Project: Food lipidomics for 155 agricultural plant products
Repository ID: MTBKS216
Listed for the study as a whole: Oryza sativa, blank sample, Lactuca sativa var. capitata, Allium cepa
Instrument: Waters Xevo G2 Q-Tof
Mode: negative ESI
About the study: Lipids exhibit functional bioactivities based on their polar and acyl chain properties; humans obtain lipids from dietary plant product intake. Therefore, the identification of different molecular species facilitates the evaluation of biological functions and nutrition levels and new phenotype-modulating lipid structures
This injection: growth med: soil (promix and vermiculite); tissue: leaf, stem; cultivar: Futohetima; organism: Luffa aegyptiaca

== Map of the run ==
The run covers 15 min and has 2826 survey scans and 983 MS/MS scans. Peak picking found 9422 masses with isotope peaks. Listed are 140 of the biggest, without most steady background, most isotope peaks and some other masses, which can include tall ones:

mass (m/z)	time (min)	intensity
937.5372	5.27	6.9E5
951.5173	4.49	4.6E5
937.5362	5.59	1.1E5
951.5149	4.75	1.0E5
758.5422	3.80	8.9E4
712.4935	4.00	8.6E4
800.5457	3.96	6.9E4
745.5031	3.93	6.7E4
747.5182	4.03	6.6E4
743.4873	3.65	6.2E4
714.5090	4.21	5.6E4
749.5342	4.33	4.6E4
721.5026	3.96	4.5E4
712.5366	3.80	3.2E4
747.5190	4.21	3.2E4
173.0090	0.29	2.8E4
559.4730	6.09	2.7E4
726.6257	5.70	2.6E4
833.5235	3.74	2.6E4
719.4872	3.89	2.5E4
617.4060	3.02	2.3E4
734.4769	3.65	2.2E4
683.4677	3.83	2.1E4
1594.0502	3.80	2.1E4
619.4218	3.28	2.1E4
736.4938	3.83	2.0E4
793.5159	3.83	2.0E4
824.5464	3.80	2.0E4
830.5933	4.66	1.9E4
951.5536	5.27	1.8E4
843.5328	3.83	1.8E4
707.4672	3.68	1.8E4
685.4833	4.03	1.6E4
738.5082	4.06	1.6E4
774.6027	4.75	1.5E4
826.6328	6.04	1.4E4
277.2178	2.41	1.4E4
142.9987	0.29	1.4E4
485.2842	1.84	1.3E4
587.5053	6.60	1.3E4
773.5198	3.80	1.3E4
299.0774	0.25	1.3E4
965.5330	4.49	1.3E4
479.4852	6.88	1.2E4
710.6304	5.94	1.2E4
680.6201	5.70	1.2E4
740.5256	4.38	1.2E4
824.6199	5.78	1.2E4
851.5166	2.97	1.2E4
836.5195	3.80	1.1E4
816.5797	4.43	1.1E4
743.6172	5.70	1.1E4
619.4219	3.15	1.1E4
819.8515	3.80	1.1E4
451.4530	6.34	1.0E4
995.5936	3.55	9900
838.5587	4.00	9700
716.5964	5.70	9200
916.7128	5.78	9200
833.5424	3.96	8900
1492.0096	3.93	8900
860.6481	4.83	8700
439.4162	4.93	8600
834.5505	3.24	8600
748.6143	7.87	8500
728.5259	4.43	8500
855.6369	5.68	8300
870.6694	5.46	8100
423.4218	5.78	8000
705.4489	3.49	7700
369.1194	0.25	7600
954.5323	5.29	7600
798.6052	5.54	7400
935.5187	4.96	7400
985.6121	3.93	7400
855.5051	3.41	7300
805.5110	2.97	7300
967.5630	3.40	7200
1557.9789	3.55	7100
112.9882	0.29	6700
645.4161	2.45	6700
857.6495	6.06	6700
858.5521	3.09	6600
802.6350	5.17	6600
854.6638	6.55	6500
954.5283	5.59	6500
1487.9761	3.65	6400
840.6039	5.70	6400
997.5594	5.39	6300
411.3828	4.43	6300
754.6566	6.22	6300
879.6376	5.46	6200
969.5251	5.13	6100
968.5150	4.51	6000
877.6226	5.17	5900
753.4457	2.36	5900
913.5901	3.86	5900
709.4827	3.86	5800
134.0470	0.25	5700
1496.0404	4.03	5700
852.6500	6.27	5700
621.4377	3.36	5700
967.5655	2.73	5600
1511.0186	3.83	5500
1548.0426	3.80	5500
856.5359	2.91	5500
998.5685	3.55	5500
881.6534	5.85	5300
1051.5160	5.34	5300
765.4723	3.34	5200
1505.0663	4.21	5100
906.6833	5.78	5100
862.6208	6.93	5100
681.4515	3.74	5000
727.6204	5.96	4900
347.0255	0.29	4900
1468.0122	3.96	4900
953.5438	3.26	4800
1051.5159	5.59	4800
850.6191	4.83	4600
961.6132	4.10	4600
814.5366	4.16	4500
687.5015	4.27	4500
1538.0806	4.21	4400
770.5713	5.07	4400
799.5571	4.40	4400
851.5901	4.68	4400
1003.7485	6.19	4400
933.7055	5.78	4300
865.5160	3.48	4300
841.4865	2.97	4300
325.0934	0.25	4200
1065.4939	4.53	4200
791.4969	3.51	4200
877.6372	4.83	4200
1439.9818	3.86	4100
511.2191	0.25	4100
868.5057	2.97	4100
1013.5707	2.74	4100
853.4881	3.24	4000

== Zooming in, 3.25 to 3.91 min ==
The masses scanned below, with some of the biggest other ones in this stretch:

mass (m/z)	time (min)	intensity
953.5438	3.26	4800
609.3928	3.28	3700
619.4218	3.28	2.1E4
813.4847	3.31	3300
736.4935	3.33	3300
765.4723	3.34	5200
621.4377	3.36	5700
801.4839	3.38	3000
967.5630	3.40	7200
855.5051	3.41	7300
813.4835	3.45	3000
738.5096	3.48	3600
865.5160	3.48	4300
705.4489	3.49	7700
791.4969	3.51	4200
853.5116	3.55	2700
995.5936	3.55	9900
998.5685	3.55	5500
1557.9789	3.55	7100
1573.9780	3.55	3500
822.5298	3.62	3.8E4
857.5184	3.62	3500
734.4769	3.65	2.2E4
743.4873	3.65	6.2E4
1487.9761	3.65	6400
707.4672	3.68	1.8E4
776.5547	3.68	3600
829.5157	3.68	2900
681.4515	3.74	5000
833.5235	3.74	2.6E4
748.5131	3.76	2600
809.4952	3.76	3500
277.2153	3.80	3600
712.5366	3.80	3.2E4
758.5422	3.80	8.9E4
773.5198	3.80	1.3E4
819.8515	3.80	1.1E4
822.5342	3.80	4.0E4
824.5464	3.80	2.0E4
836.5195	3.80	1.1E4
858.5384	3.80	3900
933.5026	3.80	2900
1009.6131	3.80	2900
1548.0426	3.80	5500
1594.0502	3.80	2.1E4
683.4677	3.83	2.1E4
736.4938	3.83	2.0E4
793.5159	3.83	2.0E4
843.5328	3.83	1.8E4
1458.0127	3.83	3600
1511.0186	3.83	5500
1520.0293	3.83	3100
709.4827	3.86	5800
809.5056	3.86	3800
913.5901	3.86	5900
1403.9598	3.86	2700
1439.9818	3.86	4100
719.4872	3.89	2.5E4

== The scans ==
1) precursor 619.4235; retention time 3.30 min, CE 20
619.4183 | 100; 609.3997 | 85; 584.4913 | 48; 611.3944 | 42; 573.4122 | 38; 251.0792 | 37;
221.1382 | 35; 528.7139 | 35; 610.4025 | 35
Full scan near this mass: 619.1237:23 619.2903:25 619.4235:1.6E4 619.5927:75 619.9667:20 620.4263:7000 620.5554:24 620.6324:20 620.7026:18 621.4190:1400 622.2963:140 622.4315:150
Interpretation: Composition C36H59O8-; not identified further. This scan alone may not settle the call. Much of the strong signal is not assigned to this ion.

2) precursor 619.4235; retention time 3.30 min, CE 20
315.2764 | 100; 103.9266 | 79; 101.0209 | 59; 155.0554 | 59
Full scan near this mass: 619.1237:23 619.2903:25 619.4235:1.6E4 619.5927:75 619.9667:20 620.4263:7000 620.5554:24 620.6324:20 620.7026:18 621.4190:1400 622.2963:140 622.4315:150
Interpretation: Composition C36H59O8-; not identified further. This scan alone may not settle the call. Much of the strong signal is not assigned to this ion.

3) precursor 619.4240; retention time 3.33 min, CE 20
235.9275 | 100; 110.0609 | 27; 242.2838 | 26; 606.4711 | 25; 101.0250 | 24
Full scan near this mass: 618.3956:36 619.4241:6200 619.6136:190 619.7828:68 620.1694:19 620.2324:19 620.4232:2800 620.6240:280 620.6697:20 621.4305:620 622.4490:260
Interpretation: Composition C36H59O8-; not identified further. This scan alone may not settle the call. Much of the strong signal is not assigned to this ion.

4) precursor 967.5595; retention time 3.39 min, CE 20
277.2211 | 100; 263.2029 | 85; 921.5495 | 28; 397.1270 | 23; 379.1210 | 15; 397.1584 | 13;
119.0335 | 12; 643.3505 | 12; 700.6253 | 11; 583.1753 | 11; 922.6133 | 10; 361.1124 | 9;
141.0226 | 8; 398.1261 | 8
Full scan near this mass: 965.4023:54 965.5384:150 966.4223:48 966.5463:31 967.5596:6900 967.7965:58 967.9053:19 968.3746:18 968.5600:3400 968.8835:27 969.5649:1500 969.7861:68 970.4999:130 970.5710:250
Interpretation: Best ion formula, uncertain: C51H84O15P-. Confidence 0.56.
Fragment ions:
- 263.2029 C17H27O2-
- 361.1124 C15H21O10-
- 379.1210 C22H19O6-
- 397.1270 C15H26O10P-
- 921.5495 C50H82O13P-

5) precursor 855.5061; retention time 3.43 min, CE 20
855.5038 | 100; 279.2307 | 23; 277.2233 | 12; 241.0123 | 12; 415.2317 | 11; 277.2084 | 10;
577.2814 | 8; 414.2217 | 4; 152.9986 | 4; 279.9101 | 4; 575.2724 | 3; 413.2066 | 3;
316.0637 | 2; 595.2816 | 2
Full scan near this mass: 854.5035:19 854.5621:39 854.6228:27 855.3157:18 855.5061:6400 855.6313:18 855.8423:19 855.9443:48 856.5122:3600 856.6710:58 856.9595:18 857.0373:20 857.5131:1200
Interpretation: Composition C45H76O13P-; not identified further. Confidence 0.99. Class: Glycerophospholipids.
Fragment ions:
- 241.0123 C6H10O8P-
- 414.2217 C28H30O3-•
- 415.2317 C21H35O8-
- 577.2814 C27H46O11P-
- 855.5038 C45H76O13P- precursor

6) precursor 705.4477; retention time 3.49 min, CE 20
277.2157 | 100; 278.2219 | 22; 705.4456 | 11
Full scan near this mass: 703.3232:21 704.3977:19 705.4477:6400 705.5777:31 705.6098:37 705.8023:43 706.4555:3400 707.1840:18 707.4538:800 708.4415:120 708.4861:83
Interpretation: Composition C40H66O8P-; not identified further. This scan alone may not settle the call.

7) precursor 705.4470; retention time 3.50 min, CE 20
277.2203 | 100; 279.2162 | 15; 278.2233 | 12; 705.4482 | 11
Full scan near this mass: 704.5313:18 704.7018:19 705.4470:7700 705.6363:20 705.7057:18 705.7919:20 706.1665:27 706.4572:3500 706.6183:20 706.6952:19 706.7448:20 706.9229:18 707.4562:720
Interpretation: Composition C40H66O8P-; not identified further. This scan alone may not settle the call. Much of the strong signal is not assigned to this ion.

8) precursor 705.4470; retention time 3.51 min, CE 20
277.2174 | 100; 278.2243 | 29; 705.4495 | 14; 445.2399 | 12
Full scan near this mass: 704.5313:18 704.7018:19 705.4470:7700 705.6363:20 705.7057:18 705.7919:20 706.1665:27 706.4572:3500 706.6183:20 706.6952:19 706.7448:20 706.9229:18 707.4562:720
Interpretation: Likely CCC=CCC=CCC=CCCCCCCCC(=O)OCC(COP(=O)(O)OC)OC(=O)CCCCCCCC=CCC=CCC=CCC or a close isomer (C40H67O8P, [M-H]-). Confidence 0.74. Class: Glycerophospholipids.
Fragment ions:
- 277.2174 C18H29O2-
- 278.2243 C18H30O2-•
- 705.4495 C40H66O8P- precursor

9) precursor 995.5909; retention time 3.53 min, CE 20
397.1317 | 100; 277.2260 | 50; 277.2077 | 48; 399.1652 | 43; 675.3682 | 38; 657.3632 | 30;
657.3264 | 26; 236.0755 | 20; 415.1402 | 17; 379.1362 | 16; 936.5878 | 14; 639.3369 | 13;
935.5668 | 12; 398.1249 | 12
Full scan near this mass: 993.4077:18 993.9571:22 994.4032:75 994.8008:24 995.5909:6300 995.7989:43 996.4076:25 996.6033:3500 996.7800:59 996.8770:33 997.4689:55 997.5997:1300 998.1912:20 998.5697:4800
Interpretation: Likely the lipid PI 42:7 (C51H85O13P, [M+CH3COO]-). This scan alone may not settle the call. Confidence 0.73.
Fragment ions:
- 397.1317 C22H21O7-
- 399.1652 C19H27O9-
- 675.3682 C37H56O9P-
- 935.5668 C51H84O13P-

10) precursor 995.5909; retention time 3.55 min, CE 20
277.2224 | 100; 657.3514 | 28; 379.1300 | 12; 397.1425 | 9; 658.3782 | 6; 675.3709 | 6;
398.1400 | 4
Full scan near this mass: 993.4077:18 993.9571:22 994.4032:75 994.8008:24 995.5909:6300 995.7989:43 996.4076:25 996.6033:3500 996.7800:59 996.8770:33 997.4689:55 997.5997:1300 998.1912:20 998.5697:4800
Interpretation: Best ion formula, uncertain: C53H88O15P-. Much of the strong signal is not assigned to this ion.

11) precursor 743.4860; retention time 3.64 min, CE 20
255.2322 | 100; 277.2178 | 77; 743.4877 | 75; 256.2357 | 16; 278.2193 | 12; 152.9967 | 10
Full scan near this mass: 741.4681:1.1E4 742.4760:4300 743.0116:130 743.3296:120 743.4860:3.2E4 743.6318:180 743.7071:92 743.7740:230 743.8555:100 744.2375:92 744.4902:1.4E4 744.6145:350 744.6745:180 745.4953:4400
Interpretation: phosphatidylglycerol (or its isomer BMP); PG 16:0_18:3; C40H73O10P; [M-H]-. Chain lengths come from the fragments; sn-positions and double-bond positions are open.
Fragment ions:
- 152.9967 C3H6O5P-
- 255.2322 C16H31O2-
- 277.2178 C18H29O2-
- 743.4877 C40H72O10P- precursor

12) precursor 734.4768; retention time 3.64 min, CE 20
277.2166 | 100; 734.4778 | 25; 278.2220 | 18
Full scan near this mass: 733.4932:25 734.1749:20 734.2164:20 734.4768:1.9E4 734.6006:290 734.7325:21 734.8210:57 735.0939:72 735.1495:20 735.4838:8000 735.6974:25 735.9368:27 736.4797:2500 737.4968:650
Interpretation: Likely the lipid PE 36:6 (C41H70NO8P, [M-H]-). Confidence 0.87.
Fragment ions:
- 277.2166 C18H29O2-
- 734.4778 C41H69NO8P- precursor

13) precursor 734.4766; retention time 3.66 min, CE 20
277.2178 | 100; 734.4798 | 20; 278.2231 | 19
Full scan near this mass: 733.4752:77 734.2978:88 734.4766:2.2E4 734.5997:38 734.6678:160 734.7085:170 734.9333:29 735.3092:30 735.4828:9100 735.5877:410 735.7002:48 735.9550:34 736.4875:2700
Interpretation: Likely the lipid PE 36:6 (C41H70NO8P, [M-H]-). Confidence 0.87.
Fragment ions:
- 277.2178 C18H29O2-
- 734.4798 C41H69NO8P- precursor

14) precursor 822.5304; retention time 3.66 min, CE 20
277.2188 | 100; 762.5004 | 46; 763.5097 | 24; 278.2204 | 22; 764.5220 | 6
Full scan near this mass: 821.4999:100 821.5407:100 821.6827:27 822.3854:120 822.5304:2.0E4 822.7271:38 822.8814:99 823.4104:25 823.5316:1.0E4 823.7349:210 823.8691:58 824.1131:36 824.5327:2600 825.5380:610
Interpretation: A weak lead: PC 36:6, C44H76NO8P, [M+HCOO]-. Confidence 0.61.
Fragment ions:
- 277.2188 C18H29O2-
- 764.5220 C43H75NO8P-

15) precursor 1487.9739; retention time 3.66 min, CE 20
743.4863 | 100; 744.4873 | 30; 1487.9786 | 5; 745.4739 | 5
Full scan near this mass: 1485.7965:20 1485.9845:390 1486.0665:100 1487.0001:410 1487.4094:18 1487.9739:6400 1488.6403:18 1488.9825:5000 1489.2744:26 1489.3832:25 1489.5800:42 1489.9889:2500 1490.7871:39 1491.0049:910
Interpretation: Elutes with scan 11, and the two masses fit one molecule, C40H73O10P, as [M-H]- there and [2M-H]- here. So this ion is probably C80H145O20P2-.

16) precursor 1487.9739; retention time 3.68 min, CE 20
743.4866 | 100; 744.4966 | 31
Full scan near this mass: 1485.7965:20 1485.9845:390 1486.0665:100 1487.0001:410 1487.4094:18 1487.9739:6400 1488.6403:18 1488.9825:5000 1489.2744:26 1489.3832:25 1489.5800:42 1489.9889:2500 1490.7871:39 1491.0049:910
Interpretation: Comes out with scan 11, and the two masses fit one molecule, C40H73O10P, as [M-H]- there and [2M-H]- here. The ion is then C80H145O20P2-.

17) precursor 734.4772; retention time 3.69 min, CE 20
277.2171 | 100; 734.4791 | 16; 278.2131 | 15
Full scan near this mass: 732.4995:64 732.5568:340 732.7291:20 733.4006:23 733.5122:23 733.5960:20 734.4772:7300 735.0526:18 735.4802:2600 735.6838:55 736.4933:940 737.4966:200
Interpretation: Likely the lipid PE 36:6 (C41H70NO8P, [M-H]-). Confidence 0.83.
Fragment ions:
- 277.2171 C18H29O2-
- 278.2131 C17H28NO2-
- 734.4791 C41H69NO8P- precursor

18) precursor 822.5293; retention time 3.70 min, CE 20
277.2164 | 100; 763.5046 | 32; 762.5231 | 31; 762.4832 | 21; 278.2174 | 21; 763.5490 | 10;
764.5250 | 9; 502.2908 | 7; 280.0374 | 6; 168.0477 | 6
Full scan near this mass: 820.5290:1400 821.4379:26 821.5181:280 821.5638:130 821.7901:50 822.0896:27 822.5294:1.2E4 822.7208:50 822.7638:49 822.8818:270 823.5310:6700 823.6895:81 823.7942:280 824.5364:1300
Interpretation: A weak lead: PC 36:6, C44H76NO8P, [M+HCOO]-. This scan alone may not settle the call. Confidence 0.69.
Fragment ions:
- 277.2164 C18H29O2-
- 280.0374 C12H11NO5P-
- 762.4832 C43H71O9P-•
- 762.5231 C44H75O8P-•

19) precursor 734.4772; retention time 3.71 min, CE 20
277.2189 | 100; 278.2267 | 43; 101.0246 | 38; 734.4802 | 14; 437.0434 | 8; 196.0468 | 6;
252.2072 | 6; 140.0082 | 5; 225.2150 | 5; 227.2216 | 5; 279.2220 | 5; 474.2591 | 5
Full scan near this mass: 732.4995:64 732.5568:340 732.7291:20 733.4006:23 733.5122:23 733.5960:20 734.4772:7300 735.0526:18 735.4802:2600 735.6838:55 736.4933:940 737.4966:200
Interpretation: Likely the lipid PE 36:6 (C41H70NO8P, [M-H]-). Confidence 0.83.
Fragment ions:
- 101.0246 C4H5O3-
- 277.2189 C18H29O2-
- 734.4802 C41H69NO8P- precursor

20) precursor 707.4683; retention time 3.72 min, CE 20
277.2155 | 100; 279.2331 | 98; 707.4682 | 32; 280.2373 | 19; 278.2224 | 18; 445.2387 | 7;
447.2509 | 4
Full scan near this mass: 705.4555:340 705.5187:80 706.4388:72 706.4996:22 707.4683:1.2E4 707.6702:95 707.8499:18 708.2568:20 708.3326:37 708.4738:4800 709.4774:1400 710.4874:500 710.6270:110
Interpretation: Composition C40H68O8P-; not identified further. This scan alone may not settle the call.

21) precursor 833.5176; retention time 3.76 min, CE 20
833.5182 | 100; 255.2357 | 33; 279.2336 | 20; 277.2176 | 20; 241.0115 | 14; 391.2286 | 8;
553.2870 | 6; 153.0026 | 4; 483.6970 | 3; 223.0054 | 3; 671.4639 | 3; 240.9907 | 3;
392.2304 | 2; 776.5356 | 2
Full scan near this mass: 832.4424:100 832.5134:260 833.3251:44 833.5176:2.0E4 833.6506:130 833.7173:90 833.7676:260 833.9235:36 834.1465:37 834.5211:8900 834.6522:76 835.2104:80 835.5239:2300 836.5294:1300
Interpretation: Composition C43H78O13P-; not identified further. Confidence 0.99. Class: Glycerophospholipids.
Fragment ions:
- 240.9907 C9H6O6P-
- 241.0115 C6H10O8P-
- 277.2176 C18H29O2-
- 279.2336 C18H31O2-
- 391.2286 C26H31O3-
- 671.4639 C37H68O8P-
- 833.5182 C43H78O13P- precursor

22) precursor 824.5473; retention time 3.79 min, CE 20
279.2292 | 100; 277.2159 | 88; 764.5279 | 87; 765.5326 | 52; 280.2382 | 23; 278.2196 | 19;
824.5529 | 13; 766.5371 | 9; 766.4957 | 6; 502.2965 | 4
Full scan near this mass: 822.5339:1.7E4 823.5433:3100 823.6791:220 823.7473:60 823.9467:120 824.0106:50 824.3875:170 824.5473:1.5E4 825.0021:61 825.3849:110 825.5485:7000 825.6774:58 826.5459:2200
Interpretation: Composition C45H79NO10P-; not identified further. Confidence 1.00.
Fragment ions:
- 277.2159 C18H29O2-
- 502.2965 C25H45NO7P-
- 764.5279 C43H75NO8P-
- 765.5326 C43H76NO8P-•
- 824.5529 C45H79NO10P- precursor

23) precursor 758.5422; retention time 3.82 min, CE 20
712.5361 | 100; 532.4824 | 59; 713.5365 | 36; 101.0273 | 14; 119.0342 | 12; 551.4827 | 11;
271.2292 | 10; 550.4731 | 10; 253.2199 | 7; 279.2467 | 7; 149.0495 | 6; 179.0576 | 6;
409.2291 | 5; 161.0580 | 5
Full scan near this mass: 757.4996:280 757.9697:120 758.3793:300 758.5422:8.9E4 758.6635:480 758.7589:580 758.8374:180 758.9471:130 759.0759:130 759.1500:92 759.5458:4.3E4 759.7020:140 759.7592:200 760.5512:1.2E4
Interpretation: Composition C41H76NO11-; not identified further. Confidence 0.97. Class: Sphingolipids. This scan alone may not settle the call.
Fragment ions:
- 119.0342 C4H7O4-
- 271.2292 C16H31O3-
- 551.4827 C38H63O2-
- 712.5361 C40H74NO9-

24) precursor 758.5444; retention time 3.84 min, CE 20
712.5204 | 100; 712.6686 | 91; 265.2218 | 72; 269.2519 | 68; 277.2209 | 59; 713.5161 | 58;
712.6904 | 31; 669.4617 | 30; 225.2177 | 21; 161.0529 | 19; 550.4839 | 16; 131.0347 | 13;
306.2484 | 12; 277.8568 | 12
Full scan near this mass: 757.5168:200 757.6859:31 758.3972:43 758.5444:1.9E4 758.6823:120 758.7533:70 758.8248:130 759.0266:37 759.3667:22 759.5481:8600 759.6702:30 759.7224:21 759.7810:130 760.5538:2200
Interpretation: Composition C41H76NO11-; not identified further. This scan alone may not settle the call. Much of the strong signal is not assigned to this ion.

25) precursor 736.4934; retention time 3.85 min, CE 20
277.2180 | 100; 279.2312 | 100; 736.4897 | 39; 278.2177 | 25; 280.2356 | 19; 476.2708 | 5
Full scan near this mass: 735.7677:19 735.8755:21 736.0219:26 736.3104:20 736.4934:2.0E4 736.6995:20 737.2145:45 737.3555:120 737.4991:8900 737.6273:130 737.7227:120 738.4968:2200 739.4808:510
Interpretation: Ion C41H71NO8P-, likely [M-H]- of C41H72NO8P; structure open. Confidence 0.92. Class: Glycerophospholipids. This scan alone may not settle the call.
Fragment ions:
- 277.2180 C18H29O2-
- 736.4897 C41H71NO8P- precursor

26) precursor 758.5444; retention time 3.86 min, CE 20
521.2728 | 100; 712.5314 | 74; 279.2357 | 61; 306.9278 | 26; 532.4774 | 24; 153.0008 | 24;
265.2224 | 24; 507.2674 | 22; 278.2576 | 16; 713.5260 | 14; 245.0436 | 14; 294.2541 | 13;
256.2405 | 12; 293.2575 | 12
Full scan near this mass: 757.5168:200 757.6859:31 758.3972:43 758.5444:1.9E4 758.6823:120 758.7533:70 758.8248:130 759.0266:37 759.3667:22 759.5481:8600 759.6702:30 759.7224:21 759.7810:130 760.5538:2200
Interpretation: Composition C41H76NO11-; not identified further. This scan alone may not settle the call.

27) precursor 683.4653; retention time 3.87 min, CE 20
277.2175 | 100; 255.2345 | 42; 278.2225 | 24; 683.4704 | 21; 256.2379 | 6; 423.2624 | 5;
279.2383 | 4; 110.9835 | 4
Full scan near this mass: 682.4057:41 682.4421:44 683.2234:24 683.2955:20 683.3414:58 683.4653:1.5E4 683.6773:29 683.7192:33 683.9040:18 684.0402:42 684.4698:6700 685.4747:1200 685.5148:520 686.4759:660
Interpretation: Ion C38H68O8P-, likely [M-H]- of C38H69O8P; structure open. Confidence 0.91. Class: Glycerophospholipids. This scan alone may not settle the call.
Fragment ions:
- 255.2345 C16H31O2-
- 277.2175 C18H29O2-
- 683.4704 C38H68O8P- precursor
Ranked candidates for C38H69O8P [M-H]-:
- 25% CCC=CCC=CCC=CCCCCCCCC(=O)OC(COC(=O)CCCCCCCCCCCCCCC)COP(=O)(O)OC
- 4% CCC=CCC=CCC=CCCCCCCCC(=O)OCC(COP(=O)(O)OC)OC(=O)CCCCCCCCCCCCCCC (in silico)
- 71% none of these

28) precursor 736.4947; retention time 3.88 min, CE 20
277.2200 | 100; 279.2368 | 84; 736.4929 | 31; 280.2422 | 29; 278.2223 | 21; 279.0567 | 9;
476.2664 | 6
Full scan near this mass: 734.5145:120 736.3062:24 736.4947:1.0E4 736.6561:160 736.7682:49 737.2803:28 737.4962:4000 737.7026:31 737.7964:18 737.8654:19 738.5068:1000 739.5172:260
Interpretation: Composition C41H71NO8P-; not identified further. This scan alone may not settle the call.

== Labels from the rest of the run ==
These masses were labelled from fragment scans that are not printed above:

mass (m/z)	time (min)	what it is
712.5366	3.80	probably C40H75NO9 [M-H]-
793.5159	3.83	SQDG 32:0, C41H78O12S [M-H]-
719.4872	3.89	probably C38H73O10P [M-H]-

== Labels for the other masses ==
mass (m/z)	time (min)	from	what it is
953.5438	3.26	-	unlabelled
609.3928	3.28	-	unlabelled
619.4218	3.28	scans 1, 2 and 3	probably C36H59O8- (the spectrum may be mixed)
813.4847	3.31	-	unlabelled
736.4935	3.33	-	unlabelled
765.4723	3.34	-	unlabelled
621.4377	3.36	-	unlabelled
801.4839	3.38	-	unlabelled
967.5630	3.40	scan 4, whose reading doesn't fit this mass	unlabelled
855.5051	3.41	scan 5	C45H76O13P-
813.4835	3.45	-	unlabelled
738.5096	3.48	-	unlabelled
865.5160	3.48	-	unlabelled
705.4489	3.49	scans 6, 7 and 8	likely CCC=CCC=CCC=CCCCCCCCC(=O)OCC(COP(=O)(O)OC)OC(=O)CCCCCCCC=CCC=CCC=CCC or an isomer, C40H67O8P [M-H]-
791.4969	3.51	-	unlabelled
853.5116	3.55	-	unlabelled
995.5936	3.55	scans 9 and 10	likely PI 42:7, C51H85O13P [M+CH3COO]-
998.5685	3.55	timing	probably [M+NO3]- of the molecule that gives 995.5936 (likely PI 42:7)
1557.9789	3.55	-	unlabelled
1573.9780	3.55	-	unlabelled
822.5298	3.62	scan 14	tentatively PC 36:6, C44H76NO8P [M+HCOO]-
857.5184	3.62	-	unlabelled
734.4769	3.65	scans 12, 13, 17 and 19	likely PE 36:6, C41H70NO8P [M-H]-
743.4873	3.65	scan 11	PG 16:0_18:3 or its isomer BMP, C40H73O10P [M-H]-
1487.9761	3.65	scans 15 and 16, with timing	probably [2M-H]- of the molecule that gives 743.4873 (PG 16:0_18:3 or its isomer BMP)
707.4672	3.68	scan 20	probably C40H68O8P-
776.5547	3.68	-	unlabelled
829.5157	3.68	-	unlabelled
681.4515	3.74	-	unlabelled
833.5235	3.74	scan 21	C43H78O13P-
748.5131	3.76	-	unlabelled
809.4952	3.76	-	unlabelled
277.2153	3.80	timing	probably an in-source fragment of the molecule that gives 683.4677 (C38H69O8P)
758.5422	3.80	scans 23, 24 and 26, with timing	probably [M+HCOO]- of the molecule that gives 712.5366 (C40H75NO9)
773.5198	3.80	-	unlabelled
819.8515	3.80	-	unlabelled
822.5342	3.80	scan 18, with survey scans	probably an isotope peak of 819.5262, and not the ion that its scan alone suggests
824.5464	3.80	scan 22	C45H79NO10P-
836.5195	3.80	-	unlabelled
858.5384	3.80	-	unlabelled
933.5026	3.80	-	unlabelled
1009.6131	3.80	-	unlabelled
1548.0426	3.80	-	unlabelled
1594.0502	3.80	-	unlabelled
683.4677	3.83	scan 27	probably C38H69O8P [M-H]-
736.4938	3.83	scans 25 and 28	probably C41H72NO8P [M-H]-
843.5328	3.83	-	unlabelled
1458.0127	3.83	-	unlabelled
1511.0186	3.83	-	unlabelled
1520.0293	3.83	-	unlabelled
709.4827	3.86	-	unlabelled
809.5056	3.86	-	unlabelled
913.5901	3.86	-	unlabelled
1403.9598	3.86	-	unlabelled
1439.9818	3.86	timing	probably [2M-H]- of the molecule that gives 719.4872 (C38H73O10P)

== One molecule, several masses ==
- At 3.55 min, 2 masses probably come from one molecule, likely PI 42:7 (C51H85O13P): 995.5936 [M+CH3COO]- and 998.5685 [M+NO3]-.
- At 3.65 min, 2 masses probably come from one molecule, PG 16:0_18:3 or its isomer BMP (C40H73O10P): 743.4873 [M-H]- and 1487.9761 [2M-H]-.
- At 3.80 min, 2 masses probably come from one molecule, C40H75NO9: 712.5366 [M-H]- and 758.5422 [M+HCOO]-.
- At 3.83 min, 2 masses probably come from one molecule, C38H69O8P: 683.4677 [M-H]- and 277.2153 fragment.
- At 3.89 min, 2 masses probably come from one molecule, C38H73O10P: 719.4872 [M-H]- and 1439.9818 [2M-H]-.